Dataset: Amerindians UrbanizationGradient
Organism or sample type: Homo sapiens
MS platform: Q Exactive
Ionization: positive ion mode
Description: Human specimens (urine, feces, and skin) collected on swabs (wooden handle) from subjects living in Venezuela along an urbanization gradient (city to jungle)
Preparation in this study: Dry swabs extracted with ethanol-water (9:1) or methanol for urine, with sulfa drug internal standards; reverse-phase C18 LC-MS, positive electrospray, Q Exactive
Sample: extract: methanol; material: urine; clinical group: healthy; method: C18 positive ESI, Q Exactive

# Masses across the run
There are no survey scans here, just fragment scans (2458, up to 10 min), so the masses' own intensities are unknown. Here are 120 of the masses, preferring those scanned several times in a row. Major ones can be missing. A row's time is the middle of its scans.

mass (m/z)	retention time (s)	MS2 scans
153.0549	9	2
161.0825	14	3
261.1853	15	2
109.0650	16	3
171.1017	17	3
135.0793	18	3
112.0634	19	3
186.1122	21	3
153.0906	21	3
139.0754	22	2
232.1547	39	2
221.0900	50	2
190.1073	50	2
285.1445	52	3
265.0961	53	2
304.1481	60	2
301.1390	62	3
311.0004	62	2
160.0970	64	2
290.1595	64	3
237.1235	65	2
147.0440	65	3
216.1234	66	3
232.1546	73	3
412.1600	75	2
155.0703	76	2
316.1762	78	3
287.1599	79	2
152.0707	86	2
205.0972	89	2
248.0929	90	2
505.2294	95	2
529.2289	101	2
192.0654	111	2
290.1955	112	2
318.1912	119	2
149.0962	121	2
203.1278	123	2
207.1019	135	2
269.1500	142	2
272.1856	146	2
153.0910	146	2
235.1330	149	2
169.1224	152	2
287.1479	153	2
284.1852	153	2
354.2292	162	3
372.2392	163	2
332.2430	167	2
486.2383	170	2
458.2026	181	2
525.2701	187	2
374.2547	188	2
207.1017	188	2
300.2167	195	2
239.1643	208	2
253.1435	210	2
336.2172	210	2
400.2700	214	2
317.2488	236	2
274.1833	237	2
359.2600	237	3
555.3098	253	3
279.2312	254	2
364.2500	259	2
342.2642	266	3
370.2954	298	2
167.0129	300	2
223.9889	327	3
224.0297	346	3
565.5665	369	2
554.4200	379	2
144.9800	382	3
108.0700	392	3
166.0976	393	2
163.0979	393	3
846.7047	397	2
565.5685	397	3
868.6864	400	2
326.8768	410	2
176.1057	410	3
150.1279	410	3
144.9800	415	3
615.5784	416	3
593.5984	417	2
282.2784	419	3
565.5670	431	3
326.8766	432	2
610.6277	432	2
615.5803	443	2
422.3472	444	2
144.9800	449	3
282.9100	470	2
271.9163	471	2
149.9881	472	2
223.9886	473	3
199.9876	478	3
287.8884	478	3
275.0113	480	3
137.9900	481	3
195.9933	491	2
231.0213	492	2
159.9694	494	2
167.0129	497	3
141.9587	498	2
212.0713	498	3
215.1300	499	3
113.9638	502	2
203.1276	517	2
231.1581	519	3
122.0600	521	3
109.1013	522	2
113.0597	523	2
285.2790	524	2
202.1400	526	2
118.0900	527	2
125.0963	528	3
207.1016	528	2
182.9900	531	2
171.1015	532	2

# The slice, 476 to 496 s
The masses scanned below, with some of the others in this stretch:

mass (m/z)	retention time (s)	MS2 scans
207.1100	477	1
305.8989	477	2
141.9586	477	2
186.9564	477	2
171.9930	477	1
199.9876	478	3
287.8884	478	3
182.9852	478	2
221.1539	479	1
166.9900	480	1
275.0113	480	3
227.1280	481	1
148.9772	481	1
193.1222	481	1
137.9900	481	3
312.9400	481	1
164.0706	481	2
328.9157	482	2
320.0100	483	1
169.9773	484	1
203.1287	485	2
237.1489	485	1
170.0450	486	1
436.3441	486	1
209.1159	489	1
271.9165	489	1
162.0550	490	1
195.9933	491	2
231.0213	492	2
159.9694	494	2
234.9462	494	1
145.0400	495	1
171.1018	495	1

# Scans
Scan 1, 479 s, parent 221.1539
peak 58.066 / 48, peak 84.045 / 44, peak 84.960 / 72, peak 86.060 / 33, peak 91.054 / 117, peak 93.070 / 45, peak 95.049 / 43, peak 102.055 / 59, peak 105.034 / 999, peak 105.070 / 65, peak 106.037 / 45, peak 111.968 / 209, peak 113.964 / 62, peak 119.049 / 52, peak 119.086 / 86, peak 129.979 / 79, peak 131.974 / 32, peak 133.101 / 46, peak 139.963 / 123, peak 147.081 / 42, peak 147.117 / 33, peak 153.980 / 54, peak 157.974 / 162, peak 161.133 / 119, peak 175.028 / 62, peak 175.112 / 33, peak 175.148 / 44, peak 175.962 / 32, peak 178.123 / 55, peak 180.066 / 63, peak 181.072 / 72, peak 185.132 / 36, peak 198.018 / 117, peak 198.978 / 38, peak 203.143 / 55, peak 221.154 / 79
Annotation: Ion C14H21O2+, likely [M+H]+ of C14H20O2; structure open.
Peak formulas, by exact mass:
221.154 = C14H21O2+ precursor
203.143 = C14H19O+
175.148 = C13H19+
161.133 = C12H17+
147.081 = C10H11O+
133.101 = C10H13+
119.086 = C9H11+
119.049 = C8H7O+
105.070 = C8H9+
105.034 = C7H5O+
95.049 = C6H7O+
93.070 = C7H9+
91.054 = C7H7+

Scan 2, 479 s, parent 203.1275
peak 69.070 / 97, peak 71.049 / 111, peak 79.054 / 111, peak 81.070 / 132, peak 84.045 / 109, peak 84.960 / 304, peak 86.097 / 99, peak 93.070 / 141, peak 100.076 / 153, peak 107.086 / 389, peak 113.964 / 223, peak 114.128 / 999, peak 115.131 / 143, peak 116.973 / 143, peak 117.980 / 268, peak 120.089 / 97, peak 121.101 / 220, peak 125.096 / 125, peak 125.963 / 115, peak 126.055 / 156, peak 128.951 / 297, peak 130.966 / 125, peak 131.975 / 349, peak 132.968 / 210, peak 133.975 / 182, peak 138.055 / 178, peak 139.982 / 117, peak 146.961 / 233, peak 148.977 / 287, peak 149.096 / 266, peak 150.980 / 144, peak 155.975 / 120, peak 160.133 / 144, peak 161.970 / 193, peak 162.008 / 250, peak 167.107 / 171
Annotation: Ion formula probably C10H19O4+. Some main peaks are unassigned, so the spectrum may be mixed.

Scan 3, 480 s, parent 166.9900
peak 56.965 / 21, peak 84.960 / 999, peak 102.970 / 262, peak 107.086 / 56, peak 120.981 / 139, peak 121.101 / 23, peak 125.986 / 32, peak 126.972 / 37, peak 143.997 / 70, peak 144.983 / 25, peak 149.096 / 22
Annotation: Reads as inorganic or metal-containing ion.

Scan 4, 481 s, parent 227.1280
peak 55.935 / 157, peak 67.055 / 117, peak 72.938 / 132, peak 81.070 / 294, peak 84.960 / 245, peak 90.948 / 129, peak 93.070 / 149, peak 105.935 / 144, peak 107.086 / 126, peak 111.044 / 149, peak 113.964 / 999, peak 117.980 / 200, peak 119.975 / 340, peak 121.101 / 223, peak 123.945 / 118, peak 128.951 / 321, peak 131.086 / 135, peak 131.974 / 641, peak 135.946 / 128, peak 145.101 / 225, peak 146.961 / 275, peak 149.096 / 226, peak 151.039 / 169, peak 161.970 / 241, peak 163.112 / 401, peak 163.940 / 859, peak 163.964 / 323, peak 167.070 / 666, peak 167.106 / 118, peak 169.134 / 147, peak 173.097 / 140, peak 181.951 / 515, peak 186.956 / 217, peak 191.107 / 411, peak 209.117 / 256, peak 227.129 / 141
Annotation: Ion formula probably C12H19O4+. A better scan would help confirm this. Some main peaks are unassigned, so the spectrum may be mixed.

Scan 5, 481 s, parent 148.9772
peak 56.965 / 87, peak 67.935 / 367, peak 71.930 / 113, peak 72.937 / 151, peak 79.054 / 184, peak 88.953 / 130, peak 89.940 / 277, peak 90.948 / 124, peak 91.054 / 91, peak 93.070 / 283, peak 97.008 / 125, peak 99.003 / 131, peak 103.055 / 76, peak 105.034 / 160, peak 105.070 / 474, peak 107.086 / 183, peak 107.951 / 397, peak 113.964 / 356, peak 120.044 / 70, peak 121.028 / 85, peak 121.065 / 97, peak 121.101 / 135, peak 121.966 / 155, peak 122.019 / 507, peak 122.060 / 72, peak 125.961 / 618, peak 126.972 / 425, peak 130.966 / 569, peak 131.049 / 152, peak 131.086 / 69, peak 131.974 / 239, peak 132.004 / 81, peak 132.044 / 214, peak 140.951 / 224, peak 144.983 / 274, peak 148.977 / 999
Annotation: Reads as inorganic or metal-containing ion.

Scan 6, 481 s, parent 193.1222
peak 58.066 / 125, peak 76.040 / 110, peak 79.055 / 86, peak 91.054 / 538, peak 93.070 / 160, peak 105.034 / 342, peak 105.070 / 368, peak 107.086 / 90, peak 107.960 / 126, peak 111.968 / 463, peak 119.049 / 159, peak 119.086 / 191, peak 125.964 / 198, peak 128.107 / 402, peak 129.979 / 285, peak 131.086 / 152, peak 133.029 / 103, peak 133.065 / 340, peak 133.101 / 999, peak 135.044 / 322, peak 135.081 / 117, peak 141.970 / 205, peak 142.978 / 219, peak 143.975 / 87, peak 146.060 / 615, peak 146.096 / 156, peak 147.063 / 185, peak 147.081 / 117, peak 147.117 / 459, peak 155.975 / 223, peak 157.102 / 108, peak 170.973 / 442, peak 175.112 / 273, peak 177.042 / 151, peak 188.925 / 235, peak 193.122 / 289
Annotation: Ion C12H17O2+, likely [M+H]+ of C12H16O2; structure open.
Peak formulas, by exact mass:
193.122 = C12H17O2+ precursor
175.112 = C12H15O+
157.102 = C12H13+
147.117 = C11H15+
147.081 = C10H11O+
135.081 = C9H11O+
135.044 = C8H7O2+
133.101 = C10H13+
133.065 = C9H9O+
131.086 = C10H11+
119.086 = C9H11+
119.049 = C8H7O+
107.086 = C8H11+
105.070 = C8H9+
105.034 = C7H5O+
93.070 = C7H9+
91.054 = C7H7+
79.055 = C6H7+
Structure candidates for C12H16O2 [M+H]+, most likely first:
Dimethylbenzylcarbinyl acetate, CC(=O)OC(C)(C)Cc1ccccc1 11%
Senkyunolide A, CCCCC1OC(=O)C2=C1CCC=C2 6%
not listed 83%

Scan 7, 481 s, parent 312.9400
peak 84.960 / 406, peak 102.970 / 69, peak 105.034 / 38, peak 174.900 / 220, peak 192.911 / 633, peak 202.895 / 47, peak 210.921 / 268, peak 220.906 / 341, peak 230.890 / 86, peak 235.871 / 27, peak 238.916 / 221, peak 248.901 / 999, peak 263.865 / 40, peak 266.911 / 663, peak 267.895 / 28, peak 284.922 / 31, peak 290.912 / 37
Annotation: Reads as inorganic or metal-containing ion.

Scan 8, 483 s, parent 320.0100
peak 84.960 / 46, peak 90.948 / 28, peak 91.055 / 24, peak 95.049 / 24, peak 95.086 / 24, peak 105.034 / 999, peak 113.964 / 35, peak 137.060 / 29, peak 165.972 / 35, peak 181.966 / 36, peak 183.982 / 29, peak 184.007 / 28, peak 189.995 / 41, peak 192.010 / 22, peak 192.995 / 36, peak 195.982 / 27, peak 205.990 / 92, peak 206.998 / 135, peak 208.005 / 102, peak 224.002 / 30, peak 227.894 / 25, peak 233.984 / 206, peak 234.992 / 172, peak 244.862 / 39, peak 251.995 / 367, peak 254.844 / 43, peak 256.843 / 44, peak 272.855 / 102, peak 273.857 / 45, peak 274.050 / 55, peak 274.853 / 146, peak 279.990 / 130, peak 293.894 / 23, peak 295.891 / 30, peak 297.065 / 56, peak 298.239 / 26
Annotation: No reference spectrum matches. Tentative formulas, best first: C10H11ClN3O5S+ 0.12.

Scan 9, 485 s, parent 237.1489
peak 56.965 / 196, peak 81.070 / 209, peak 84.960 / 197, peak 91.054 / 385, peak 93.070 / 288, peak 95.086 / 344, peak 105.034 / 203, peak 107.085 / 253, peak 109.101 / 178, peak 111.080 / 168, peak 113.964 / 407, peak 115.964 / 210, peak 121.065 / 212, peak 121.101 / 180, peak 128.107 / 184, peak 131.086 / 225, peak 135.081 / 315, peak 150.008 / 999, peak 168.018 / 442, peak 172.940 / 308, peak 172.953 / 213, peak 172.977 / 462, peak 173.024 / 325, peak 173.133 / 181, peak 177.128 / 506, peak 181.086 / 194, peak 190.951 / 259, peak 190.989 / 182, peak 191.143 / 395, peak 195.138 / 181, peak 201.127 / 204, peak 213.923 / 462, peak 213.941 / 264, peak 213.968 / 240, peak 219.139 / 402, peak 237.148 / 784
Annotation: Ion formula probably C14H21O3+.

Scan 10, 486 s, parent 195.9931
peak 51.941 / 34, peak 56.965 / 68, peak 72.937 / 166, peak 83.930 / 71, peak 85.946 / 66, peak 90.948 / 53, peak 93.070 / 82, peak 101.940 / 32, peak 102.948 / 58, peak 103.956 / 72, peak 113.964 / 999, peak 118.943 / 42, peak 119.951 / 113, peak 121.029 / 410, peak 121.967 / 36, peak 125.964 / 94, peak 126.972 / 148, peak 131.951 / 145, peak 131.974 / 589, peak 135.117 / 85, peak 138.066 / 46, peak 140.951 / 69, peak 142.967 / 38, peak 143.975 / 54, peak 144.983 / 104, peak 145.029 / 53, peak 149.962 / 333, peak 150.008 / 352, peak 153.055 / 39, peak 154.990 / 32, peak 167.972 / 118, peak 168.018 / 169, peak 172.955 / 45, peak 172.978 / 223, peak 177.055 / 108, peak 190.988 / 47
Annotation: Reads as inorganic or metal-containing ion.

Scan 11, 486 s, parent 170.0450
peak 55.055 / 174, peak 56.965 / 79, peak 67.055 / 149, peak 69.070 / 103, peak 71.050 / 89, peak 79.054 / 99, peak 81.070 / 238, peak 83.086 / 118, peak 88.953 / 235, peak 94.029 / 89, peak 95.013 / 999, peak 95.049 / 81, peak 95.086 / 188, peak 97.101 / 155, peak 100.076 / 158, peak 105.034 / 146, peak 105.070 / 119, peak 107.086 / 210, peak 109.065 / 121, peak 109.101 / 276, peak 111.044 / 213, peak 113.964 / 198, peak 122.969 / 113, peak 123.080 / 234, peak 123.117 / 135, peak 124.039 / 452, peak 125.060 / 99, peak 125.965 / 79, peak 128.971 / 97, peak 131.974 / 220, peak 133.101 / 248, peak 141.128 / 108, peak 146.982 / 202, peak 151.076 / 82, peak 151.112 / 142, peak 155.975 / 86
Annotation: [M+H]+ of C7H7NO4; probably N-(2-furoyl)glycine, O=C(O)CNC(=O)c1ccco1 or a near isomer. Some main peaks are unassigned, so the spectrum may be mixed.

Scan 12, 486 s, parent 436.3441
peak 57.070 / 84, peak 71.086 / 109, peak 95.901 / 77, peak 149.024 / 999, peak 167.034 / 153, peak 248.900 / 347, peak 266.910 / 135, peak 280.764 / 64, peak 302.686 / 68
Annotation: Ion C26H46NO4+, likely [M+NH4]+ of C26H42O4; structure open. Likely class: Benzene and substituted derivatives.
Peak formulas, by exact mass:
167.034 = C8H7O4+
149.024 = C8H5O3+
71.086 = C5H11+
57.070 = C4H9+
Structure candidates for C26H42O4 [M+NH4]+, most likely first:
Dinonyl phthalate, CCCCCCCCCOC(=O)c1ccccc1C(=O)OCCCCCCCCC 11%
Octyl decyl phthalate, CCCCCCCCCCOC(=O)c1ccccc1C(=O)OCCCCCCCC 5%
1-O-heptyl 2-O-undecyl benzene-1,2-dicarboxylate, CCCCCCCCCCCOC(=O)c1ccccc1C(=O)OCCCCCCC 4%
bis(2-ethylheptyl) benzene-1,2-dicarboxylate, CCCCCC(CC)COC(=O)c1ccccc1C(=O)OCC(CC)CCCCC 3%
not listed 77%

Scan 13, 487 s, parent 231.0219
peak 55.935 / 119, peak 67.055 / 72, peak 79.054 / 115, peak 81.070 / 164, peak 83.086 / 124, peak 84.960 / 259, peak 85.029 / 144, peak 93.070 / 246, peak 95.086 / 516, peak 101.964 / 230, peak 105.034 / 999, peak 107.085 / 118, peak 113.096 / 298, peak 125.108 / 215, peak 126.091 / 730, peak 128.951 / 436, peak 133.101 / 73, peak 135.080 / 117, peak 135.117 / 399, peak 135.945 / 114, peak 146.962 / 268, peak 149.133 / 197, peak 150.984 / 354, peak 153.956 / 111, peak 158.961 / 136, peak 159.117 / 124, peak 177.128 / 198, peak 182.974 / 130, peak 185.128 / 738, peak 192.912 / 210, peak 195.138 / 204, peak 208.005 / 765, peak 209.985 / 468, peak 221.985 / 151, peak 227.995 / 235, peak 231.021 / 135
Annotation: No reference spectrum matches. No confident formula.

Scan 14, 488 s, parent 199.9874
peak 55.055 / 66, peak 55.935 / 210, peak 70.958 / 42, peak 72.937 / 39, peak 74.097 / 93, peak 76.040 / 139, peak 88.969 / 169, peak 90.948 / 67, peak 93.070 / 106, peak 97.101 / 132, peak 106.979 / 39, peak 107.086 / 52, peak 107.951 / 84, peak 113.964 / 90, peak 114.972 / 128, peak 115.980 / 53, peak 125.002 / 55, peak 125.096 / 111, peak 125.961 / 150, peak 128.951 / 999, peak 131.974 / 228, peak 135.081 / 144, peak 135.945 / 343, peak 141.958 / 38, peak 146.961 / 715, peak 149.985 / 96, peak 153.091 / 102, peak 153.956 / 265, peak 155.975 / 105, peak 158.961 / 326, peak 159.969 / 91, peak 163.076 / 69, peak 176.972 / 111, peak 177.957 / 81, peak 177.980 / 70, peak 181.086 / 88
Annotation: Reads as inorganic or metal-containing ion.

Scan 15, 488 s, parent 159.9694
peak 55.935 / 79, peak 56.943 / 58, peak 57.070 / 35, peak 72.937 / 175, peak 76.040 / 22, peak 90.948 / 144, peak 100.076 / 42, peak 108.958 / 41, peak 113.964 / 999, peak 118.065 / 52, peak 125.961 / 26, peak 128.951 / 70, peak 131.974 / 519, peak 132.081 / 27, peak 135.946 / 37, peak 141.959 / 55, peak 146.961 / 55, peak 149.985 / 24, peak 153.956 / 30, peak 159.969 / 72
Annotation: Reads as inorganic or metal-containing ion.

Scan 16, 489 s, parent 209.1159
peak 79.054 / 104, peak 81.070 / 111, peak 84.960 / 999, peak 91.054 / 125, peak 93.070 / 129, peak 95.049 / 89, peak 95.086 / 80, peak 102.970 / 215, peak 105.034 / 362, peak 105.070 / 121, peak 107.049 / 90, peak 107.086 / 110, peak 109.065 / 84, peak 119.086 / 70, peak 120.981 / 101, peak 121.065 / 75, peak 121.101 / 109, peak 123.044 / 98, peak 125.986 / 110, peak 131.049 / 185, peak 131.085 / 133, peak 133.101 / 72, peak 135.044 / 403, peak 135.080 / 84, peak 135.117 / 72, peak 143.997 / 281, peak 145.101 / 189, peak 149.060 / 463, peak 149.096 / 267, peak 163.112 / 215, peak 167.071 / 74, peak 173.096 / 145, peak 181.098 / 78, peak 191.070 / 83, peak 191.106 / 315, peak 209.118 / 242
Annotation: Ion C12H17O3+, likely [M+H]+ of C12H16O3; structure open.
Peak formulas, by exact mass:
209.118 = C12H17O3+ precursor
191.106 = C12H15O2+
173.096 = C12H13O+
167.071 = C9H11O3+
163.112 = C11H15O+
149.096 = C10H13O+
149.060 = C9H9O2+
145.101 = C11H13+
135.117 = C10H15+
135.080 = C9H11O+
135.044 = C8H7O2+
133.101 = C10H13+
131.085 = C10H11+
131.049 = C9H7O+
123.044 = C7H7O2+
121.101 = C9H13+
121.065 = C8H9O+
119.086 = C9H11+
109.065 = C7H9O+
107.086 = C8H11+
107.049 = C7H7O+
105.070 = C8H9+
105.034 = C7H5O+
95.086 = C7H11+
95.049 = C6H7O+
93.070 = C7H9+
91.054 = C7H7+
81.070 = C6H9+
79.054 = C6H7+

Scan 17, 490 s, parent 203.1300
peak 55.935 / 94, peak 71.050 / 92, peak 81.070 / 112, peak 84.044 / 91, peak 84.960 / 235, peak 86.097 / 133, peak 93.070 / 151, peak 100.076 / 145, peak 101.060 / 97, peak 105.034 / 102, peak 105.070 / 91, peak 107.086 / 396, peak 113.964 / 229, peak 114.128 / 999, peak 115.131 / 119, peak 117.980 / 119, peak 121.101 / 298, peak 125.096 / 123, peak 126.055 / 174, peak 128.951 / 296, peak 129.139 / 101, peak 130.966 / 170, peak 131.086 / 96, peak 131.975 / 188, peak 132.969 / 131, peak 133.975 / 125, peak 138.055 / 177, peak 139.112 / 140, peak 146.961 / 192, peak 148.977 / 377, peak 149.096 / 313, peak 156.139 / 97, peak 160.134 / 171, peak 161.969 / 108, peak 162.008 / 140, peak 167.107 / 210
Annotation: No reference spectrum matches. No confident formula. By mass alone: 131.086 C10H11+, 129.139 C7H17N2+, 114.128 C7H16N+, 86.097 C5H12N+, 81.070 C6H9+, 71.050 C4H7O+.

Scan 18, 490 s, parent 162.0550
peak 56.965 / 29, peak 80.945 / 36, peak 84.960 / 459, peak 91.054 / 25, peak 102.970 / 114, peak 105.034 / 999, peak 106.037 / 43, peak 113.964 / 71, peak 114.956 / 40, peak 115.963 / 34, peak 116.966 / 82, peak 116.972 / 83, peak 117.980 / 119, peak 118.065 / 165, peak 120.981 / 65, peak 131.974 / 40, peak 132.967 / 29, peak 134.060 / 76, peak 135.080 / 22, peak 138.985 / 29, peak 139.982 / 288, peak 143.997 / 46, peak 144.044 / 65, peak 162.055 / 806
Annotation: Ion formula probably C9H8NO2+.
Peak formulas, by exact mass:
162.055 = C9H8NO2+ precursor
144.044 = C9H6NO+
134.060 = C8H8NO+
118.065 = C8H8N+
105.034 = C7H5O+

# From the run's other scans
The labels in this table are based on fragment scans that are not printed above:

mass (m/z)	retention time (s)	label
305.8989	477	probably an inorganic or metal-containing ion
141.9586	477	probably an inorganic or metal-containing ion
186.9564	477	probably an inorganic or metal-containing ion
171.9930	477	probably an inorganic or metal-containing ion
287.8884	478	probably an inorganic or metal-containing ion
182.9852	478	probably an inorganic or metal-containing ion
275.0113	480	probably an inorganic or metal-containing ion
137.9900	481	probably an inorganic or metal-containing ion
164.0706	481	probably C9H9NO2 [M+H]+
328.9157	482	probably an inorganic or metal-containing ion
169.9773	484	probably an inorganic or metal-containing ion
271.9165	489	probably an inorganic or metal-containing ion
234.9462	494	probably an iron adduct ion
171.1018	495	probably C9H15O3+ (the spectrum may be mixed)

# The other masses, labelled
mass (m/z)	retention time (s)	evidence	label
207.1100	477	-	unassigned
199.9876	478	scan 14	probably an inorganic or metal-containing ion
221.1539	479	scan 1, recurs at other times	probably C14H20O2 [M+H]+ (perhaps background, or a peak's tail)
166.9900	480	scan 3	probably an inorganic or metal-containing ion
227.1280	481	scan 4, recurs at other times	tentatively C12H19O4+ (the spectrum may be mixed) (perhaps background, or a peak's tail)
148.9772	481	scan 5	probably an inorganic or metal-containing ion
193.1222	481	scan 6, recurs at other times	probably C12H16O2 [M+H]+ (perhaps background, or a peak's tail)
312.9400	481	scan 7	probably an inorganic or metal-containing ion
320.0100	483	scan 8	unassigned
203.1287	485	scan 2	tentatively C10H19O4+ (the spectrum may be mixed)
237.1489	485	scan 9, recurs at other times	tentatively C14H21O3+ (perhaps background, or a peak's tail)
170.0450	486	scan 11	likely N-(2-furoyl)glycine or an isomer, C7H7NO4 [M+H]+ (the spectrum may be mixed)
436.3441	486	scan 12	probably C26H42O4 [M+NH4]+
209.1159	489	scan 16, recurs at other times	probably C12H16O3 [M+H]+ (perhaps background, or a peak's tail)
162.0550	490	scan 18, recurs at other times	tentatively C9H8NO2+ (perhaps background, or a peak's tail)
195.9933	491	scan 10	probably an inorganic or metal-containing ion
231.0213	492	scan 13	unassigned
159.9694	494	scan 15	probably an inorganic or metal-containing ion
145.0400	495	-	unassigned